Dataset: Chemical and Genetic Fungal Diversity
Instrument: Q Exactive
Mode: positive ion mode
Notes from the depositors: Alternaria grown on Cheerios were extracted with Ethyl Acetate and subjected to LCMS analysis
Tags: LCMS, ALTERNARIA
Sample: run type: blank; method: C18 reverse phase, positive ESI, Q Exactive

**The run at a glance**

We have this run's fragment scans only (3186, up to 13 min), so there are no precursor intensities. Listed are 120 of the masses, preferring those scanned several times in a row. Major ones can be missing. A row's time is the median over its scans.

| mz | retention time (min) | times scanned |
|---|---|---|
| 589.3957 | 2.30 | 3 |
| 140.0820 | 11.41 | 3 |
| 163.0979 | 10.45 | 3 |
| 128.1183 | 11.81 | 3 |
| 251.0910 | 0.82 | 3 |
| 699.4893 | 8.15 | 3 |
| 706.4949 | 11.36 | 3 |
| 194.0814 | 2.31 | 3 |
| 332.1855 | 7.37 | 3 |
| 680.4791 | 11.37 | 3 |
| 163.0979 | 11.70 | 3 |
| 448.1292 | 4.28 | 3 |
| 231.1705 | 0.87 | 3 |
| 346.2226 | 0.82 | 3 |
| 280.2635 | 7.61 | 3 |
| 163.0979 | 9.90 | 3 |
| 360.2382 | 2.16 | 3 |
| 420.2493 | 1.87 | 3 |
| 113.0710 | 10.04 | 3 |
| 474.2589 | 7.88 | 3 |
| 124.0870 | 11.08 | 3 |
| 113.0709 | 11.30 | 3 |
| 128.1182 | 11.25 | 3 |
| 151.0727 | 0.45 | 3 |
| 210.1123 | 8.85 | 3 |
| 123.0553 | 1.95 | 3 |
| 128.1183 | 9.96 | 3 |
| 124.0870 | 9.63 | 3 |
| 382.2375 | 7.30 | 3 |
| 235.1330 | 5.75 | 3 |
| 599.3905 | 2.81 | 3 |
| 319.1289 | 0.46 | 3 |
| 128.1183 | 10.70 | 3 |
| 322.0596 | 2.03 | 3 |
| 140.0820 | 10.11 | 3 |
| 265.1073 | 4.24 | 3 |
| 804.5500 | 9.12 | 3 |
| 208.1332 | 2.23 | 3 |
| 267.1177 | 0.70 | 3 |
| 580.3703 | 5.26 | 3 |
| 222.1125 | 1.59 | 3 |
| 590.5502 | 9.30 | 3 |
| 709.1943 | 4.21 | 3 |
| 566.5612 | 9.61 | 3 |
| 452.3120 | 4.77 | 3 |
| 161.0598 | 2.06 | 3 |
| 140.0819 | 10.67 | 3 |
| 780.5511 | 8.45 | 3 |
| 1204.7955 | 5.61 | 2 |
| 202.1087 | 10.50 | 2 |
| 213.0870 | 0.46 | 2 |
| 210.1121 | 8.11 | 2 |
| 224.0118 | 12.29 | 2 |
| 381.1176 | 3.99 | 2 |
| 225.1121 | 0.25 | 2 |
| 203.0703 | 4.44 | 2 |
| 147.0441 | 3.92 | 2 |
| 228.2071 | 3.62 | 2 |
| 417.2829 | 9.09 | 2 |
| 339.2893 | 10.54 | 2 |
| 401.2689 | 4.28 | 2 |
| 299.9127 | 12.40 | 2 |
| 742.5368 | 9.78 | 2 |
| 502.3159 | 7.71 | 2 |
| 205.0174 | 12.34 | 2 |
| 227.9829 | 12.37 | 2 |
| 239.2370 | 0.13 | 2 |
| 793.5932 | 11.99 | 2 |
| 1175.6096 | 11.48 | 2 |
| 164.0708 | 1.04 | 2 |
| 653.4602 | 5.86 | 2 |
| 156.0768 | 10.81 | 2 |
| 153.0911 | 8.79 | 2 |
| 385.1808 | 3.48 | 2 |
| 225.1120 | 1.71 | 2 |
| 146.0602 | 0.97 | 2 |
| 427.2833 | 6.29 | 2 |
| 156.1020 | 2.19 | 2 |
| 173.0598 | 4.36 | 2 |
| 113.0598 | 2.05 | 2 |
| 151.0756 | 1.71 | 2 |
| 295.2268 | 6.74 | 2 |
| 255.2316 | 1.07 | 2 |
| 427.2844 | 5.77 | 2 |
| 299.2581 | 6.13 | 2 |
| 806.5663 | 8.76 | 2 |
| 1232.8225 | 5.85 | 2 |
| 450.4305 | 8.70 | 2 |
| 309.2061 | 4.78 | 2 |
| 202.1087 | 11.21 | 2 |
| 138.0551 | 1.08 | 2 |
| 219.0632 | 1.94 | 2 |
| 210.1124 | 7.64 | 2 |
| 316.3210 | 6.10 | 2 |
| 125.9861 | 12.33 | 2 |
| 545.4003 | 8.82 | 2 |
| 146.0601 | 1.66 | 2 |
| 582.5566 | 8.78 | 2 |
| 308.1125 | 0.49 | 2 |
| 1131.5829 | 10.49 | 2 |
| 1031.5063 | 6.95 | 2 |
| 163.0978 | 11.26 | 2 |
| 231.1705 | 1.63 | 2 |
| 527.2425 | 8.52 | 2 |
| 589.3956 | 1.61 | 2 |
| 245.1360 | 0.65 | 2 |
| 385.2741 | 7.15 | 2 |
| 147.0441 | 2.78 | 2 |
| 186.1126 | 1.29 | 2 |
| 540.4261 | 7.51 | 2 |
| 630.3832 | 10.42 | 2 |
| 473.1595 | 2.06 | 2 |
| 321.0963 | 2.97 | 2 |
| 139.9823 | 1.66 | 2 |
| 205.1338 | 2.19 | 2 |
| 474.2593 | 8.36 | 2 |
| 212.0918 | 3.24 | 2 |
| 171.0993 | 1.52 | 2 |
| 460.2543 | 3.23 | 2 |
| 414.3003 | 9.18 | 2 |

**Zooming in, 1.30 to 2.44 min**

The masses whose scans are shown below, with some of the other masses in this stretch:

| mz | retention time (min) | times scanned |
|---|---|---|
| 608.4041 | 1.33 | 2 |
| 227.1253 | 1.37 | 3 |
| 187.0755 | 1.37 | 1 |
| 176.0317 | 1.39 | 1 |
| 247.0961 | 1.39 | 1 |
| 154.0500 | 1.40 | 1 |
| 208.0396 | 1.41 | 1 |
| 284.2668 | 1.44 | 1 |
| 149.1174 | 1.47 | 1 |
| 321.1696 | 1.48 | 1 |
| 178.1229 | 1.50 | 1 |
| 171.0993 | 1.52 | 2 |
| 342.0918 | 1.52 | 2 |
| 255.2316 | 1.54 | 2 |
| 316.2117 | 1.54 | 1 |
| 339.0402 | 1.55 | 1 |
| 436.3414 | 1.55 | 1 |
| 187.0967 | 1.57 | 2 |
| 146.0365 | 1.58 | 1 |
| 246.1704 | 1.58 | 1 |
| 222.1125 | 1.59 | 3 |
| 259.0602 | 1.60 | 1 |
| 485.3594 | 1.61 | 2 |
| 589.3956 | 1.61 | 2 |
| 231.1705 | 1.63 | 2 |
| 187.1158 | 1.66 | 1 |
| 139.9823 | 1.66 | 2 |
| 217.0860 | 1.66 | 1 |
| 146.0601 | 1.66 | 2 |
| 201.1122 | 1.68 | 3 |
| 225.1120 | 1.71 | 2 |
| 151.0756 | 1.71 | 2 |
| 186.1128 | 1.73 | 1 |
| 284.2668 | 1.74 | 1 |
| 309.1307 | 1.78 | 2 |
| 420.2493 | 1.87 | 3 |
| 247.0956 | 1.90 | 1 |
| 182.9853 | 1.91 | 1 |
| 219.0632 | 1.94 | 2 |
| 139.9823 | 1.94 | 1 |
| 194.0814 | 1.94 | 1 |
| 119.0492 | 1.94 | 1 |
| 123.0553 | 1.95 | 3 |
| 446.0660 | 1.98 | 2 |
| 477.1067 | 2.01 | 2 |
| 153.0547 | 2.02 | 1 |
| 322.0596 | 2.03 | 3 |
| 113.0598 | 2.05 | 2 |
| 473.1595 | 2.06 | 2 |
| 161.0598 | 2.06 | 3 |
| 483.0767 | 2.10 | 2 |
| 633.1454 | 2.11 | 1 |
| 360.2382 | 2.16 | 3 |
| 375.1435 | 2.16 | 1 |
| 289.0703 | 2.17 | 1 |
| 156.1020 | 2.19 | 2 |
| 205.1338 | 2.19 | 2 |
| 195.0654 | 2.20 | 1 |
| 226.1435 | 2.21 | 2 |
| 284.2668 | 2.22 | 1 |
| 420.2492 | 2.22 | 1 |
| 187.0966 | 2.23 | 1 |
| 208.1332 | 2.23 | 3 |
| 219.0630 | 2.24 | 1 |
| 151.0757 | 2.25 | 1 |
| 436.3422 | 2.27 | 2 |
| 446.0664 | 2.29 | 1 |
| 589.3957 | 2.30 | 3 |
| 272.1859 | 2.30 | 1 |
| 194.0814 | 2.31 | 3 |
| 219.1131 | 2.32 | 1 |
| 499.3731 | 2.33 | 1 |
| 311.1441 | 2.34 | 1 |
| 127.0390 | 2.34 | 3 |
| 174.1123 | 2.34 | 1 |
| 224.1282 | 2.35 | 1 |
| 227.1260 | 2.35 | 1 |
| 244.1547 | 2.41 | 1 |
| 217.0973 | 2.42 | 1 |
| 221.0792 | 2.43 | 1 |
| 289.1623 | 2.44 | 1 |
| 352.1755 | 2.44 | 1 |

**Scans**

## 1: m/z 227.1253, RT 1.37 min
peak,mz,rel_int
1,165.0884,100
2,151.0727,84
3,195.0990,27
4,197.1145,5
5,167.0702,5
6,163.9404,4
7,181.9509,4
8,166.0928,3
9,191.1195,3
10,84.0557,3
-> Losses from the precursor: CH4O to 195.0990. Ion formula probably C10H20NaO4+. The call may need more than this one scan.

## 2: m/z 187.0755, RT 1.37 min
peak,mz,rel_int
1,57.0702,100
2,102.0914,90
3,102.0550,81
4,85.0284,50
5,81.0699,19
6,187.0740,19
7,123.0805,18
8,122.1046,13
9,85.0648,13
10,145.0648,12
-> Losses from the precursor: C2H2O to 145.0648. Fragments: 145.0648 C10H9O+, 85.0284 C4H5O2+. Ion formula probably C12H11O2+.

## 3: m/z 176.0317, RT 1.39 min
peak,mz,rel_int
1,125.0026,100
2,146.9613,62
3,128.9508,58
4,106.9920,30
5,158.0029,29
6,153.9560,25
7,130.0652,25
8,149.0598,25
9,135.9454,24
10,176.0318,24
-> Composition C7H7NNaO3+; not identified further. Another ion of the same compound would help confirm this. Much of the strong signal is not assigned to this ion.

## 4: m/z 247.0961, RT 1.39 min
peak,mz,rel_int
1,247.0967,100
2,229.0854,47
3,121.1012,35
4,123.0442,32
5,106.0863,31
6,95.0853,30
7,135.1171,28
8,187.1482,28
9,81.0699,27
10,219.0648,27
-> Losses from the precursor: H2O to 229.0854, C2H4 to 219.0648. Ion C14H15O4+, likely [M+H]+ of C14H14O4; structure open. This scan alone may not settle the call.
Possible structures for C14H14O4 [M+H]+ (probability):
45% CC=CC=CC(=O)C1=C(C)C(=O)C(O)=C(C)C1=O
6% CC=CC=CC(=O)c1cc(C=O)c(OC)cc1O
5% CC=CC=CC(=O)CC1=CC(=O)C(C)=C(O)C1=O
44% other

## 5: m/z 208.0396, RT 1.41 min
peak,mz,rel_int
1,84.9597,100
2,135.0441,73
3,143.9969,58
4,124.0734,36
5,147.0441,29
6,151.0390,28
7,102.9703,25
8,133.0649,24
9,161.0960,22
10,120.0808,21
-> Reads as inorganic or metal-containing ion. This scan alone may not settle the call.

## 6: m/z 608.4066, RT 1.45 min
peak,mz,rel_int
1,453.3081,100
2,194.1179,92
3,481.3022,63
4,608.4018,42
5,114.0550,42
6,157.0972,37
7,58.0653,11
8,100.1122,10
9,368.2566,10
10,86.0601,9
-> Low-mass fragments fit 157.0972 C7H13N2O2+, 114.0550 C5H8NO2+, 100.1122 C6H14N+, 86.0601 C4H8NO+, 58.0653 C3H8N+. No confident formula. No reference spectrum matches.

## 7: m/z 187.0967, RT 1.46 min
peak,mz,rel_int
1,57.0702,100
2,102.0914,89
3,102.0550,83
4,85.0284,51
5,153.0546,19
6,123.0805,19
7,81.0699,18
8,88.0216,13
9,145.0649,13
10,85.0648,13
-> Losses from the precursor: CH2O2 + H2O to 123.0805. Assigned ions: 153.0546 C8H9O3+, 123.0805 C8H11O+, 85.0284 C4H5O2+, 57.0702 C4H9+. Ion formula probably C9H15O4+.

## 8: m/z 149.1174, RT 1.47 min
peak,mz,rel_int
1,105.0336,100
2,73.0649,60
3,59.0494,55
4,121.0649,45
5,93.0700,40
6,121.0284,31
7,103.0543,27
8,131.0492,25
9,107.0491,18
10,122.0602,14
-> Assigned product ions: 73.0649 C4H9O+, 59.0494 C3H7O+. Ion C7H17O3+, likely [M+H]+ of C7H16O3; structure open.

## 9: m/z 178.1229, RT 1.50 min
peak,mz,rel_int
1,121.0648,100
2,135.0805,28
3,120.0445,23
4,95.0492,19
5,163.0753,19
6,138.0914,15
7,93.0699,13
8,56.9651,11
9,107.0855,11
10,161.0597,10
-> Assigned product ions: 135.0805 C9H11O+, 121.0648 C8H9O+, 120.0445 C7H6NO+. Ion C11H16NO+, likely [M+H]+ of C11H15NO; structure open.

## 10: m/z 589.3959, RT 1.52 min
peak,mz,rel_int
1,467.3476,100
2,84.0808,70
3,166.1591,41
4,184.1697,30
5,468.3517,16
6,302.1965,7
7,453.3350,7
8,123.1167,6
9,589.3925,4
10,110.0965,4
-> Low-mass fragments fit 166.1591 C11H20N+, 123.1167 C9H15+, 84.0808 C5H10N+. Commonly read as 84.0808 (lysine or pipecolate immonium), though other structures fit. Candidate ion formulas, none certain: C32H53N4O6+ 0.36. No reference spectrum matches.

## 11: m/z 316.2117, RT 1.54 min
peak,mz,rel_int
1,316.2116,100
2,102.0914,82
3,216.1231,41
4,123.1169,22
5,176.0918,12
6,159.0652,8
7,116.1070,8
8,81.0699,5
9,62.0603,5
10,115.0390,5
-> Fragments: 216.1231 C10H18NO4+, 102.0914 C5H12NO+. Tentatively COC(=O)CCC(=O)OCCN1C(C)(C)CC(O)CC1(C)C or a related isomer (C16H29NO5, [M+H]+).
Possible structures for C16H29NO5 [M+H]+ (probability):
17% COC(=O)CCC(=O)OCCN1C(C)(C)CC(O)CC1(C)C
6% C=C(CC(=O)OC)OOCCN1C(C)(C)CC(O)CC1(C)C
5% COC(=O)CCC(=O)OCCN1C(C)(C)CCC(O)C1(C)C
3% COC(=O)CCC(=O)OC1CC(C)(C)N(CCO)C(C)(C)C1 (in silico)
69% other

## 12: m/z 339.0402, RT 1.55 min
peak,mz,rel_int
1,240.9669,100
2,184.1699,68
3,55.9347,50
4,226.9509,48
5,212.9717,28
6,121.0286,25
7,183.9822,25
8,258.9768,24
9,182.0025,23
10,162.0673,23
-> Reads as iron adduct ion (FeC13H17NO6+).

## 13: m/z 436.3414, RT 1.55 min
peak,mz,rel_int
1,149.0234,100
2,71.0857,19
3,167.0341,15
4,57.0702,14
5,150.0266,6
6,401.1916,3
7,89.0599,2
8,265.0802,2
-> Peaks explained: 167.0341 C8H7O4+, 149.0234 C8H5O3+, 71.0857 C5H11+, 57.0702 C4H9+. Ion C26H46NO4+, likely [M+NH4]+ of C26H42O4; structure open.
Possible structures for C26H42O4 [M+NH4]+ (probability):
11% Dinonyl phthalate, CCCCCCCCCOC(=O)c1ccccc1C(=O)OCCCCCCCCC
5% Octyl decyl phthalate, CCCCCCCCCCOC(=O)c1ccccc1C(=O)OCCCCCCCC
4% 1-O-heptyl 2-O-undecyl benzene-1,2-dicarboxylate, CCCCCCCCCCCOC(=O)c1ccccc1C(=O)OCCCCCCC
3% bis(2-ethylheptyl) benzene-1,2-dicarboxylate, CCCCCC(CC)COC(=O)c1ccccc1C(=O)OCC(CC)CCCCC
77% other

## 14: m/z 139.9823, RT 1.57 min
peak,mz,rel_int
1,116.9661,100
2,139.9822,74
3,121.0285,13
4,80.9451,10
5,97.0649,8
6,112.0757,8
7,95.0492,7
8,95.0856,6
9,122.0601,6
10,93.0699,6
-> No confident formula. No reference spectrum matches.

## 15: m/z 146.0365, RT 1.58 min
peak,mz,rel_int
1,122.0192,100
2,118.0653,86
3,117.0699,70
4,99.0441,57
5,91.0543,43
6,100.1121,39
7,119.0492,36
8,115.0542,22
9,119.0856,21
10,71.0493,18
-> Low-mass fragments fit 71.0493 C4H7O+. No confident formula. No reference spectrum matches.

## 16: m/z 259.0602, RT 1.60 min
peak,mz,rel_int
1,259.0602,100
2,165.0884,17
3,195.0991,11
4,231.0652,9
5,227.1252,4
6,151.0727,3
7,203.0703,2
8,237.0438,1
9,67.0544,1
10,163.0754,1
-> Losses from the precursor: CO to 231.0652. Composition C14H11O5+; not identified further. This scan alone may not settle the call.

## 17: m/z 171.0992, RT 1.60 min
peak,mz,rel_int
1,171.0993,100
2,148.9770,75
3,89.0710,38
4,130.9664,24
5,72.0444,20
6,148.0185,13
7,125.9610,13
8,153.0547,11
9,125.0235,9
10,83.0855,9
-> Comes out with scan 8, and the two masses fit one molecule, C7H16O3, as [M+H]+ there and [M+Na]+ here. Going by this scan only: No confident formula. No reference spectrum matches.

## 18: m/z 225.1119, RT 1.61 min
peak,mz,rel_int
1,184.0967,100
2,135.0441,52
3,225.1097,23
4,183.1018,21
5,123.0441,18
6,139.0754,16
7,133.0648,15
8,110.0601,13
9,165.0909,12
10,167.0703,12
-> Losses from the precursor: C2H2O to 183.1018, C2H4O2 to 165.0909. Assigned product ions: 183.1018 C10H15O3+, 139.0754 C8H11O2+, 135.0441 C8H7O2+, 123.0441 C7H7O2+. Ion C12H17O4+, likely [M+H]+ of C12H16O4; structure open.
Possible structures for C12H16O4 [M+H]+ (probability):
6% 1-(1,3-Dihydro-4-hydroxy-1-isobenzofuran, CC(O)C(O)CC1OCc2c(O)cccc21
5% Vaccinol L, CC(O)C(O)CCc1cccc(O)c1C=O
89% other

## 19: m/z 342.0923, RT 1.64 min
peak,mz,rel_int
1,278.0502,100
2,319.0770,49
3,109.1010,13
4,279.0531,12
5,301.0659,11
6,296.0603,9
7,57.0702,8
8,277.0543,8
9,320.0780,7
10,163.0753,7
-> Low-mass fragments fit 109.1010 C8H13+, 57.0702 C4H9+. No confident formula. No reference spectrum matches.

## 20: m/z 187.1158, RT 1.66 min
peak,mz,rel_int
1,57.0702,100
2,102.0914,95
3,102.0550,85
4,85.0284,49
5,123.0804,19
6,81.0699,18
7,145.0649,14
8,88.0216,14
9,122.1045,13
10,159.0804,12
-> Composition C9H16NO3+; not identified further. What was isolated is the M+1 isotope of that ion.

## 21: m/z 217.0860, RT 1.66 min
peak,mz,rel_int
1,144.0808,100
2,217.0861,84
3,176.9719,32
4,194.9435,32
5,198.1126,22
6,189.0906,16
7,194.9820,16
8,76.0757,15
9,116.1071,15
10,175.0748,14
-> Losses from the precursor: CO to 189.0906, C2H2O to 175.0748. Composition C13H13O3+; not identified further. Another ion of the same compound would help confirm this.

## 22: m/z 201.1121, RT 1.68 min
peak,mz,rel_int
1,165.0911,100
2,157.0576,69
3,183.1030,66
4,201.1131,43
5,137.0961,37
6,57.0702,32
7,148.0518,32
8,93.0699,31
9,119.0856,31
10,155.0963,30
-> Losses from the precursor: 2 H2O to 165.0911, CH2O2 + H2O to 137.0961. Assigned ions: 165.0911 C10H13O2+, 137.0961 C9H13O+, 57.0702 C4H9+. Ion C10H17O4+, likely [M+H]+ of C10H16O4; structure open.

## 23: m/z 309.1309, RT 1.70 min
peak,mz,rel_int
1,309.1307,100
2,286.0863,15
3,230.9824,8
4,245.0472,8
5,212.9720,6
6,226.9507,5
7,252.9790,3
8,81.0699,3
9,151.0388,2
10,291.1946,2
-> Ion formula probably C14H22NaO6+. Another ion of the same compound would help confirm this.

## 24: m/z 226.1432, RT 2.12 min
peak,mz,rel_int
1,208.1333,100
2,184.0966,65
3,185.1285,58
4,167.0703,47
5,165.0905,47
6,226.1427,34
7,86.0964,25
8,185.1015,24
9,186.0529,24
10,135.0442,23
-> Losses from the precursor: H2O to 208.1333, C3H6 to 184.0966, C3H9N to 167.0703. Assigned ions: 208.1333 C12H18NO2+, 184.0966 C9H14NO3+, 167.0703 C9H11O3+. Ion C12H20NO3+, likely [M+H]+ of C12H19NO3; structure open.

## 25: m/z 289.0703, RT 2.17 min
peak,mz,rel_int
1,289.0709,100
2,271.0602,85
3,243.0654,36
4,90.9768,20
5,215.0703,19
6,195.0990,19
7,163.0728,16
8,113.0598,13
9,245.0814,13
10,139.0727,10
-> Assigned product ions: 271.0602 C15H11O5+, 243.0654 C14H11O4+. Ion C15H13O6+, likely [M+H]+ of C15H12O6; structure open.
Possible structures for C15H12O6 [M+H]+ (probability):
30% Dehydroaltenusin, COc1cc(O)c2c(c1)C1=CC(=O)C(O)=CC1(C)OC2=O
12% COc1cc(O)c2c(c1)C1(C=C(O)C(=O)C=C1C)OC2=O
7% Alterlactone, COc1cc(O)c2c(c1)-c1cc(O)c(O)cc1COC2=O
3% COc1cc(O)c2c(c1)C(=O)C1=C(C(=O)OC(C)C1)C2=O
48% other

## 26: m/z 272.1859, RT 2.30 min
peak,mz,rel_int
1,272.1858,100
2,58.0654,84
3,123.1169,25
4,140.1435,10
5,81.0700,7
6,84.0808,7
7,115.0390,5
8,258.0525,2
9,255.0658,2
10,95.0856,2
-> Assigned product ions: 123.1169 C9H15+, 58.0654 C3H8N+. Ion C14H26NO4+, likely [M+H]+ of C14H25NO4; structure open. Class: Fatty Acyls.
Possible structures for C14H25NO4 [M+H]+ (probability):
25% COC(=O)CCC(=O)OC1CC(C)(C)NC(C)(C)C1
23% CC1(C)CC(OC(=O)CCCC(=O)O)CC(C)(C)N1
4% CC(CC(=O)OC1CC(C)(C)NC(C)(C)C1)C(=O)O
48% other

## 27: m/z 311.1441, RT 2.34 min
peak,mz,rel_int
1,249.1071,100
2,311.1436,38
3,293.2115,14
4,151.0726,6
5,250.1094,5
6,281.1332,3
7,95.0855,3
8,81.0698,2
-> Ion C10H20N6NaO4+, likely [M+Na]+ of C10H20N6O4; structure open. Class: Organooxygen compounds. Another ion of the same compound would help confirm this.

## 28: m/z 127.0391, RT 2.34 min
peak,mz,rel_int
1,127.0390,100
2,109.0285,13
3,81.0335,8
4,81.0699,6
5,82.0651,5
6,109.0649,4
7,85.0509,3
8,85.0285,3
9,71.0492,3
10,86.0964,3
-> Losses from the precursor: H2O to 109.0285, C2H2O to 85.0285, CH2O2 to 81.0335. Low-mass fragments fit 109.0285 C6H5O2+, 85.0285 C4H5O2+, 81.0335 C5H5O+, 71.0492 C4H7O+. No confident formula. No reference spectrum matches.

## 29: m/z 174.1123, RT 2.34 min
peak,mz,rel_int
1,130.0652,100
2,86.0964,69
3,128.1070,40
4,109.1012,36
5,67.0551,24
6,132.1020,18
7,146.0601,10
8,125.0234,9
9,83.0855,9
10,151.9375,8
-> Losses from the precursor: C2H2O to 132.1020, CH2O2 to 128.1070. Fragments: 132.1020 C6H14NO2+, 128.1070 C7H14NO+, 86.0964 C5H12N+, 83.0855 C6H11+, 67.0551 C5H7+. Ion C8H16NO3+, likely [M+H]+ of C8H15NO3; structure open.
Possible structures for C8H15NO3 [M+H]+ (probability):
7% N-acetyl-l-leucine, CC(=O)NC(CC(C)C)C(=O)O
7% N-Acetyl-allo-isoleucine, CCC(C)C(NC(C)=O)C(=O)O
4% N-acetyl-d-norleucine, CCCCC(NC(C)=O)C(=O)O
82% other

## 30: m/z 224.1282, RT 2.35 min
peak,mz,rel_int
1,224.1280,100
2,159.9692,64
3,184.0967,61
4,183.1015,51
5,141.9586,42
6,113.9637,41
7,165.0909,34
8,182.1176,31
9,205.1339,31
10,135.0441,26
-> Losses from the precursor: C2H2O to 182.1176. Composition C12H18NO3+; not identified further. This scan alone may not settle the call.

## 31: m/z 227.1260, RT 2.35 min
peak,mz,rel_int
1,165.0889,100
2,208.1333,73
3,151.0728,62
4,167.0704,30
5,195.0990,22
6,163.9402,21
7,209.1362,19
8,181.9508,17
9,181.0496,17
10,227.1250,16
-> Losses from the precursor: CH4O to 195.0990. Low-mass fragments fit 167.0704 C9H11O3+. No confident formula. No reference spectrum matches.

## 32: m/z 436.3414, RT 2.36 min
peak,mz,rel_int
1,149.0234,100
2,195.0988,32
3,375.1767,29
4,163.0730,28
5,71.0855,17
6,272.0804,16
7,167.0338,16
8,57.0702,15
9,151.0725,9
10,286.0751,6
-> Tentatively Diisononyl phthalate, CC(C)CCCCCCOC(=O)c1ccccc1C(=O)OCCCCCCC(C)C or a related isomer (C26H42O4, [M+NH4]+). This scan alone may not settle the call.

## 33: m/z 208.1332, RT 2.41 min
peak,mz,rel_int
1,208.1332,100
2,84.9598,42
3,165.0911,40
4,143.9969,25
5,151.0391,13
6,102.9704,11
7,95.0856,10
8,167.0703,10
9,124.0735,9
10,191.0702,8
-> This mass peaks at the same time as that of scan 24, and together they fit one molecule, C12H19NO3, as [M+H]+ there and [M+H-H2O]+ here. That would make the ion C12H18NO2+.

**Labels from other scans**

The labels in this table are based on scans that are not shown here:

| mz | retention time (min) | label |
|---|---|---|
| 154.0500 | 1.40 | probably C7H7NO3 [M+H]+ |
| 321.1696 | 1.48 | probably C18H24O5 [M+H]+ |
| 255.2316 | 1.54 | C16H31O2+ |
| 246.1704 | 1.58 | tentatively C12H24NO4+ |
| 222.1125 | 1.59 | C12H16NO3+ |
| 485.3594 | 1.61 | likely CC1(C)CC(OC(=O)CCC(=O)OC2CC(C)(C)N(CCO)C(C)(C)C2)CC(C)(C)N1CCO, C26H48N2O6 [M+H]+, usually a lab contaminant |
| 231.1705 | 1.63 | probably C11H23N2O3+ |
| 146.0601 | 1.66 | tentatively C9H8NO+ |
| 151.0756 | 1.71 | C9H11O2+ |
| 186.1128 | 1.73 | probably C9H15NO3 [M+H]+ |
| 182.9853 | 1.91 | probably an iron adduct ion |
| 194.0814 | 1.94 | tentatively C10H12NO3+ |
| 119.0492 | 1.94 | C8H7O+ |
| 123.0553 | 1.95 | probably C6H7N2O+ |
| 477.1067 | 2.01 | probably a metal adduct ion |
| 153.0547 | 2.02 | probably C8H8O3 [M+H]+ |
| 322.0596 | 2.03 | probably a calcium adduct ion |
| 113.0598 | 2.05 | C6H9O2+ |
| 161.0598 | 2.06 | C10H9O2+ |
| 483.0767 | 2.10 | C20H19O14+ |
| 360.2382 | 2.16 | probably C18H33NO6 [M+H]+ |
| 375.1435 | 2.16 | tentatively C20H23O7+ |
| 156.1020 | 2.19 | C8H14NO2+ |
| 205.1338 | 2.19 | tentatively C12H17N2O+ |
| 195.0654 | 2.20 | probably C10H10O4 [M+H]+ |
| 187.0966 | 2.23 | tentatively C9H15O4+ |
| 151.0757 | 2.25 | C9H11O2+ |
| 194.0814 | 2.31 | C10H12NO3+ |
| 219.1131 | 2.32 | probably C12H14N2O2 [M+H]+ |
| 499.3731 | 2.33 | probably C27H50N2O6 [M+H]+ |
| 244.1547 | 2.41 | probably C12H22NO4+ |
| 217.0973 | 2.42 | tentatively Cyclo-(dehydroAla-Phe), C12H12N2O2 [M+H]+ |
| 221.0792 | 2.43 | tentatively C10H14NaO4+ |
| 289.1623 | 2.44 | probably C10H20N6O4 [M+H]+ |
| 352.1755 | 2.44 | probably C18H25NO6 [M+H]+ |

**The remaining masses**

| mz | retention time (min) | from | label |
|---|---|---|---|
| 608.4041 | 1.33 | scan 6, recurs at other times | no label (perhaps background, or a peak's tail) |
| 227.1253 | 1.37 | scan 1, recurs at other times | tentatively C10H20NaO4+ (perhaps background, or a peak's tail) |
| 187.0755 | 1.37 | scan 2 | tentatively C12H11O2+ |
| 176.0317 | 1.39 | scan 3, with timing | probably [M+Na]+ of the molecule that gives 154.0500 (C7H7NO3) |
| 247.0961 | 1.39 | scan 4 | probably C14H14O4 [M+H]+ |
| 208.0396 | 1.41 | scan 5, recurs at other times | probably an inorganic or metal-containing ion (perhaps background, or a peak's tail) |
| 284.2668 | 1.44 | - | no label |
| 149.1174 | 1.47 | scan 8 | probably C7H16O3 [M+H]+ |
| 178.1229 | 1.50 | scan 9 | probably C11H15NO [M+H]+ |
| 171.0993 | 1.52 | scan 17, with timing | probably [M+Na]+ of the molecule that gives 149.1174 (C7H16O3) |
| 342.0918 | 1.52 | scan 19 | no label |
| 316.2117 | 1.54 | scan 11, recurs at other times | tentatively COC(=O)CCC(=O)OCCN1C(C)(C)CC(O)CC1(C)C or an isomer, C16H29NO5 [M+H]+, usually a lab contaminant (perhaps background, or a peak's tail) |
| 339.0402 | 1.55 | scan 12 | probably an iron adduct ion |
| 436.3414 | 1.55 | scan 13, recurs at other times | probably C26H42O4 [M+NH4]+ (perhaps background, or a peak's tail) |
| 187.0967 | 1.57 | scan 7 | tentatively C9H15O4+ |
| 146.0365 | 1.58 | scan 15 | no label |
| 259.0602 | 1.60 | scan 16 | probably C14H11O5+ |
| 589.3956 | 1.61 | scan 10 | no label |
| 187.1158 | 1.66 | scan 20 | perhaps an isotope peak of C9H16NO3+ |
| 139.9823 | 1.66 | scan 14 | no label |
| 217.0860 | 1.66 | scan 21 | probably C13H13O3+ |
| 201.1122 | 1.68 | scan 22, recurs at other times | probably C10H16O4 [M+H]+ (perhaps background, or a peak's tail) |
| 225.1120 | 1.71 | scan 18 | probably C12H16O4 [M+H]+ |
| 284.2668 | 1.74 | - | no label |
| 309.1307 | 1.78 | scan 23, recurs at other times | tentatively C14H22NaO6+ (perhaps background, or a peak's tail) |
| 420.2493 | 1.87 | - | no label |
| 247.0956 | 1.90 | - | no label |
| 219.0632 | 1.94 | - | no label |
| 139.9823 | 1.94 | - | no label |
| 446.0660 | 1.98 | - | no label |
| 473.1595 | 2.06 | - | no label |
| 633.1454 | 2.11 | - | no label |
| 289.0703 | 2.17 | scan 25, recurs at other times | probably C15H12O6 [M+H]+ (perhaps background, or a peak's tail) |
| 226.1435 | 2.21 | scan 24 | probably C12H19NO3 [M+H]+ |
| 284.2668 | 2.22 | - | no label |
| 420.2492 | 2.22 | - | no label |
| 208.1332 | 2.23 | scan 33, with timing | probably [M+H-H2O]+ of the molecule that gives 226.1435 (C12H19NO3) |
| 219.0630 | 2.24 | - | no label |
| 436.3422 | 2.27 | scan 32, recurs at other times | tentatively Diisononyl phthalate or an isomer, C26H42O4 [M+NH4]+, usually a lab contaminant (perhaps background, or a peak's tail) |
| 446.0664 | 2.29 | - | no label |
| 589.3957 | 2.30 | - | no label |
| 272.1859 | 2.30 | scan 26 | probably C14H25NO4 [M+H]+ |
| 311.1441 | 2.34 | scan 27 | probably C10H20N6O4 [M+Na]+ |
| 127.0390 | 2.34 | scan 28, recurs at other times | no label (perhaps background, or a peak's tail) |
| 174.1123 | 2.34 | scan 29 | probably C8H15NO3 [M+H]+ |
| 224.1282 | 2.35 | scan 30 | probably C12H18NO3+ |
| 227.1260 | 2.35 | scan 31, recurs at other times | no label (perhaps background, or a peak's tail) |

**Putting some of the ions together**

- At 1.40 min, 2 masses probably come from one molecule, C7H7NO3: 154.0500 [M+H]+ and 176.0317 [M+Na]+.
- At 1.47 min, 2 masses probably come from one molecule, C7H16O3: 149.1174 [M+H]+ and 171.0993 [M+Na]+.
- At 2.21 min, 2 masses probably come from one molecule, C12H19NO3: 226.1435 [M+H]+ and 208.1332 [M+H-H2O]+.